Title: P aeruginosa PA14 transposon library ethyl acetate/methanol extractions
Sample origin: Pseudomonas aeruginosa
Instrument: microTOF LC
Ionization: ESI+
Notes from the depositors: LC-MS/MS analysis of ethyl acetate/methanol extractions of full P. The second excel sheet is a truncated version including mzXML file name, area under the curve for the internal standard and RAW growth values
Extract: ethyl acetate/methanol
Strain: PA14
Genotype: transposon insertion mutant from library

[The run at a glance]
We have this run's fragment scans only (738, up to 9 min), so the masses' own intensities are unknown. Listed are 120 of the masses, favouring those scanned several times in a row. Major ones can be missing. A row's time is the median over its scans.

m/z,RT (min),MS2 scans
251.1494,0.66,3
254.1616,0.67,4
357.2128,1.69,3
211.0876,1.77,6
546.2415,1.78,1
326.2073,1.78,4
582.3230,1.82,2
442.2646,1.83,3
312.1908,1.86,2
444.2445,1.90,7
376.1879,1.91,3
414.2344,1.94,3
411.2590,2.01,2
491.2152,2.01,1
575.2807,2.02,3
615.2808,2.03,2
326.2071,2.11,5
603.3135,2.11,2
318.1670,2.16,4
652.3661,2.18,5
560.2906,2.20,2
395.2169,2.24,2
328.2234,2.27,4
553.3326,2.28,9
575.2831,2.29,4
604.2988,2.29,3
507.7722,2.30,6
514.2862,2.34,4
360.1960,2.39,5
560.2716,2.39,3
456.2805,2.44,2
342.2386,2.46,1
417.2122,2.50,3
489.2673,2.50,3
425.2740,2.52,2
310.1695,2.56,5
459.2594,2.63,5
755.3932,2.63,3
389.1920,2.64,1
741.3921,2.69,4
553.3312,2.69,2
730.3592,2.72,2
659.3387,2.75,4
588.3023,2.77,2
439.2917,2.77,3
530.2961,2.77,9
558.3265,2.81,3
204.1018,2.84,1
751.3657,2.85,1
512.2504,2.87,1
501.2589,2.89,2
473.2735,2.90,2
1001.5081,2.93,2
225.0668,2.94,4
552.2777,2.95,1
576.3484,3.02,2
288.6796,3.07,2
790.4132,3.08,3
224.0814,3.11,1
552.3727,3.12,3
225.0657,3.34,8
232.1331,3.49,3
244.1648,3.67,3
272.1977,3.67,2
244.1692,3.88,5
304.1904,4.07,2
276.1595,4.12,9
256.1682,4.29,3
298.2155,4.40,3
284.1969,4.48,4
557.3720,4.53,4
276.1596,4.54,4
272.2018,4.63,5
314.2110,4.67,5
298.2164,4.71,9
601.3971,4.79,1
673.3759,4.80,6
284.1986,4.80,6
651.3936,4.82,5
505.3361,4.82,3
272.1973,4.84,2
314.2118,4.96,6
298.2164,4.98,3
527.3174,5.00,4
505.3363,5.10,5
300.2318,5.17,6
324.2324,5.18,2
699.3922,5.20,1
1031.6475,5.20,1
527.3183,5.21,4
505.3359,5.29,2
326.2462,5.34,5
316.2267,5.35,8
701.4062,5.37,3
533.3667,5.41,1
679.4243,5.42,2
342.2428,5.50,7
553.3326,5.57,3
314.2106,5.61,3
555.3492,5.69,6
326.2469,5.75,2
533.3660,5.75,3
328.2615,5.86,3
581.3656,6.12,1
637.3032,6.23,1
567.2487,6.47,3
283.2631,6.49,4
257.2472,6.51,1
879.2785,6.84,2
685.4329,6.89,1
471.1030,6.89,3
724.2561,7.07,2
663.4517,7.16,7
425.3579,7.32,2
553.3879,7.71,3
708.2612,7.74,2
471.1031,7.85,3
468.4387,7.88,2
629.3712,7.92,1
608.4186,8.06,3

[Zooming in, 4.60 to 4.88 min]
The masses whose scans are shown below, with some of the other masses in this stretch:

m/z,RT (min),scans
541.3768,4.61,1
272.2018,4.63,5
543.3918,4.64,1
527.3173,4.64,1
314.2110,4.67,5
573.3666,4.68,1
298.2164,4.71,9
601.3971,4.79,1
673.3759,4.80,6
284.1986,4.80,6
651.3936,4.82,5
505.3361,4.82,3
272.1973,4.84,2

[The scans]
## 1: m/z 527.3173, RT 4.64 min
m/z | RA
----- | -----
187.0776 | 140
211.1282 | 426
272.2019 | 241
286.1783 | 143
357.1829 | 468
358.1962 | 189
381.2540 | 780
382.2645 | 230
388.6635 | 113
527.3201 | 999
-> Ion formula C26H48NaO9+; adduct and structure open.

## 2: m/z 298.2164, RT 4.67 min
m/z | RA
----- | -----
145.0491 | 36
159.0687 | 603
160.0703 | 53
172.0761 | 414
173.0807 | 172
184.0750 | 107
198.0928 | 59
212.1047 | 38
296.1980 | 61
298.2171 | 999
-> Tentatively CCCCCCCCC=CCc1cc(=O)c2ccccc2[nH]1 or a related isomer (C20H27NO, [M+H]+). Estimated probability 0.51. Likely class: Quinolines and derivatives.
Annotated peaks: 172.0761 = C11H10NO+ | 184.0750 = C12H10NO+ | 198.0928 = C13H12NO+ | 212.1047 = C14H14NO+ loss of C6H14 | 298.2171 = precursor

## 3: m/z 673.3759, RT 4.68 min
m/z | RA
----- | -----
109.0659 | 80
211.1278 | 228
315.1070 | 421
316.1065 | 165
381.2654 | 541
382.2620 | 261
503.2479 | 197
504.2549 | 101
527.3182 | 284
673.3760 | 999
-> Tentatively Rha-Rha-C10-C10, CCCCCCCC(CC(=O)O)OC(=O)CC(CCCCCCC)OC1OC(C)C(O)C(O)C1OC1OC(C)C(O)C(O)C1O or a related isomer (C32H58O13, [M+Na]+). Estimated probability 0.63. Likely class: Fatty Acyls.
Annotated peaks: 109.0659 = C7H9O+ | 527.3182 = C26H48NaO9+ | 673.3760 = precursor

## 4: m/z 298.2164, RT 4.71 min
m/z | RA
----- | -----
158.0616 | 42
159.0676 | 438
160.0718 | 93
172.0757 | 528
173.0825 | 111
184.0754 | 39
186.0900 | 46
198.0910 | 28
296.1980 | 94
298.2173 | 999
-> Tentatively CCCCCCCCC=CCc1cc(=O)c2ccccc2[nH]1 or a related isomer (C20H27NO, [M+H]+). Estimated probability 0.51. Likely class: Quinolines and derivatives.
Annotated peaks: 158.0616 = C10H8NO+ | 172.0757 = C11H10NO+ | 184.0754 = C12H10NO+ | 186.0900 = C12H12NO+ | 198.0910 = C13H12NO+ | 298.2173 = precursor

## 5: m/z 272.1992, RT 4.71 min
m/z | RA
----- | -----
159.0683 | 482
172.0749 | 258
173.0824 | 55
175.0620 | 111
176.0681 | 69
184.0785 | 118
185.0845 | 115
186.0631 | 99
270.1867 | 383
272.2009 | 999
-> Tentatively 2-Nonylquinolin-4(1h)-One, CCCCCCCCCc1cc(=O)c2ccccc2[nH]1 (C18H25NO, [M+H]+).

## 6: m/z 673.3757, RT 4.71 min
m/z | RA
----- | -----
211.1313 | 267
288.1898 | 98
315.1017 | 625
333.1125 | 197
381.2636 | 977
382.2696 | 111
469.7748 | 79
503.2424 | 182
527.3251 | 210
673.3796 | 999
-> Tentatively Rha-Rha-C10-C10, CCCCCCCC(CC(=O)O)OC(=O)CC(CCCCCCC)OC1OC(C)C(O)C(O)C1OC1OC(C)C(O)C(O)C1O or a related isomer (C32H58O13, [M+Na]+). Estimated probability 0.62. Likely class: Fatty Acyls.
Annotated peaks: 503.2424 = C22H40NaO11+ | 673.3796 = precursor

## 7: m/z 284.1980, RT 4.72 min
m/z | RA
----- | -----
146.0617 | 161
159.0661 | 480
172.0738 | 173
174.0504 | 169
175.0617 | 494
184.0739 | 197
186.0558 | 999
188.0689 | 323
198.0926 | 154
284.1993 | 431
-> Probably not a sample metabolite as such: calcium adduct ion, CaC13H30N3O+. Estimated probability 0.91.

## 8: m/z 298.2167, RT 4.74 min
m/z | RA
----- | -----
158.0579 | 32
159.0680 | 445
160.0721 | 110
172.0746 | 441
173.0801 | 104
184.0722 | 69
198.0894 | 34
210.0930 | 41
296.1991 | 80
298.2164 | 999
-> Tentatively CCCCCCCCC=CCc1cc(=O)c2ccccc2[nH]1 or a related isomer (C20H27NO, [M+H]+). Estimated probability 0.52. Likely class: Quinolines and derivatives.
Annotated peaks: 172.0746 = C11H10NO+ | 198.0894 = C13H12NO+ | 298.2164 = precursor

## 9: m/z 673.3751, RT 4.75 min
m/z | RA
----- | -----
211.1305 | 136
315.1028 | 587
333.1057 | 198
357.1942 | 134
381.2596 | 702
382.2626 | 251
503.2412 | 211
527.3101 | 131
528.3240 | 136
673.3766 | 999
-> Best ion formula, uncertain: C32H58NaO13+. Estimated probability 0.58.
Chance of each structure for C32H58O13 [M+Na]+: Rha-Rha-C10-C10, CCCCCCCC(CC(=O)O)OC(=O)CC(CCCCCCC)OC1OC(C)C(O)C(O)C1OC1OC(C)C(O)C(O)C1O, p=0.38 | CCCCCCCC(CC(=O)O)OC(=O)CC(CCCCCCC)OC1OC(C)C(O)C(OC2OC(C)C(O)C(O)C2O)C1O, p=0.03 | not listed, p=0.59
Annotated peaks: 357.1942 = C18H29O7+ | 503.2412 = C22H40NaO11+ | 527.3101 = C24H47O12+ | 673.3766 = precursor

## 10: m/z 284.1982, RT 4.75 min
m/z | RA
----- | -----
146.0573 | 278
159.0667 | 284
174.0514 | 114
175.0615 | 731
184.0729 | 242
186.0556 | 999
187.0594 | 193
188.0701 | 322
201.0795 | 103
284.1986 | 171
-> Probably not a sample metabolite as such: calcium adduct ion, CaC13H30N3O+. Estimated probability 0.91.

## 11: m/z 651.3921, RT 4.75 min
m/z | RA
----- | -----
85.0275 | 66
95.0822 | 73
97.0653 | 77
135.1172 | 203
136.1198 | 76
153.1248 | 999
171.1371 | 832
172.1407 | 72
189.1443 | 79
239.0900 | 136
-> Appears at about the same time as scan 3, and the two masses fit one molecule, C32H58O13, as [M+Na]+ there and [M+H]+ here. The ion is then C32H59O13+.
Chance of each structure for C32H58O13 [M+H]+: Rha-Rha-C10-C10, CCCCCCCC(CC(=O)O)OC(=O)CC(CCCCCCC)OC1OC(C)C(O)C(O)C1OC1OC(C)C(O)C(O)C1O, p=0.44 | CCCCCCCC(CC(=O)O)OC(=O)CC(CCCCCCC)OC1OC(C)C(O)C(OC2OC(C)C(O)C(O)C2O)C1O, p=0.09 | not listed, p=0.47
Annotated peaks: 85.0275 = C4H5O2+ | 97.0653 = C6H9O+ | 135.1172 = C10H15+ | 171.1371 = C10H19O2+ | 239.0900 = C12H15O5+

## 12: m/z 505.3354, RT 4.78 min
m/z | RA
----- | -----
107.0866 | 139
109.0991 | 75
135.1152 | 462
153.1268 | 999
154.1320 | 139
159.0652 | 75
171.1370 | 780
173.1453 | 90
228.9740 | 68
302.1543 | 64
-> [M+H]+ of C26H48O9; probably Rha-C10-C10, CCCCCCCC(CC(=O)O)OC(=O)CC(CCCCCCC)OC1OC(C)C(O)C(O)C1O or a near isomer. Estimated probability 0.76. Likely class: Fatty Acyls.
Annotated peaks: 107.0866 = C8H11+ | 135.1152 = C10H15+ | 153.1268 = C10H17O+ | 159.0652 = C7H11O4+ | 171.1370 = C10H19O2+

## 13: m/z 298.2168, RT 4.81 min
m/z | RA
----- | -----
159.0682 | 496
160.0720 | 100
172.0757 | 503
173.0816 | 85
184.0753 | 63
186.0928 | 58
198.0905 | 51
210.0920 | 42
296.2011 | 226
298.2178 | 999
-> Tentatively CCCCCCCCC=CCc1cc(=O)c2ccccc2[nH]1 or a related isomer (C20H27NO, [M+H]+). Estimated probability 0.51. Likely class: Quinolines and derivatives.
Annotated peaks: 172.0757 = C11H10NO+ | 184.0753 = C12H10NO+ | 186.0928 = C12H12NO+ | 198.0905 = C13H12NO+ | 298.2178 = precursor

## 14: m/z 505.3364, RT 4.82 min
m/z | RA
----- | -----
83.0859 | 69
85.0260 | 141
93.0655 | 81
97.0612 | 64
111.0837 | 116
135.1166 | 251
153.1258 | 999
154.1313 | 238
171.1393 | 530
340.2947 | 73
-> Best ion formula, uncertain: C26H49O9+. This scan alone may not settle the call. Estimated probability 0.75.
Chance of each structure for C26H48O9 [M+H]+: Rha-C10-C10, CCCCCCCC(CC(=O)O)OC(=O)CC(CCCCCCC)OC1OC(C)C(O)C(O)C1O, p=0.20 | CCCCCCCCCCCC(CC(=O)OC(CCC)CC(=O)O)OC1OC(C)C(O)C(O)C1O, p=0.03 | CCCCCCCCCCCC(CC(=O)O)OC(=O)CC(CCC)OC1OC(C)C(O)C(O)C1O, p=0.03 | not listed, p=0.74
Annotated peaks: 83.0859 = C6H11+ | 135.1166 = C10H15+ | 153.1258 = C10H17O+ | 171.1393 = C10H19O2+

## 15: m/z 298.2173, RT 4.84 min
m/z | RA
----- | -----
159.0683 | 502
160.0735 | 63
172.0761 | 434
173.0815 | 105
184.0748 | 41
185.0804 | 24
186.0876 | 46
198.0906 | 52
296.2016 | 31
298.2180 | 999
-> Tentatively CCCCCCCCC=CCc1cc(=O)c2ccccc2[nH]1 or a related isomer (C20H27NO, [M+H]+). Estimated probability 0.53. Likely class: Quinolines and derivatives.
Annotated peaks: 172.0761 = C11H10NO+ | 184.0748 = C12H10NO+ | 198.0906 = C13H12NO+ | 298.2180 = precursor

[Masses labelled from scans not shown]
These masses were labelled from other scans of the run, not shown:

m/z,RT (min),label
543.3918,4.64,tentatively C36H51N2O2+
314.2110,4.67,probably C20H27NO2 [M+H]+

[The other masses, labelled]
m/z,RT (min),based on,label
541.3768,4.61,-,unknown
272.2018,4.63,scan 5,"tentatively 2-Nonylquinolin-4(1h)-One, C18H25NO [M+H]+"
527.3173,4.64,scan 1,probably C26H48NaO9+
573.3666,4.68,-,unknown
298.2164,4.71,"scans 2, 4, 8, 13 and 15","tentatively CCCCCCCCC=CCc1cc(=O)c2ccccc2[nH]1 or an isomer, C20H27NO [M+H]+"
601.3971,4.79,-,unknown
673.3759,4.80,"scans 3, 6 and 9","tentatively Rha-Rha-C10-C10 or an isomer, C32H58O13 [M+Na]+"
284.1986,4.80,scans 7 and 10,probably a calcium adduct ion
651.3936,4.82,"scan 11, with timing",probably [M+H]+ of the molecule that gives 673.3759 (tentatively Rha-Rha-C10-C10 or an isomer)
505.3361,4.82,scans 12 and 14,"likely Rha-C10-C10 or an isomer, C26H48O9 [M+H]+"
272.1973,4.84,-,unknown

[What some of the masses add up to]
- At 4.80 min, 2 masses probably come from one molecule, tentatively Rha-Rha-C10-C10 or an isomer (C32H58O13): 673.3759 [M+Na]+ and 651.3936 [M+H]+.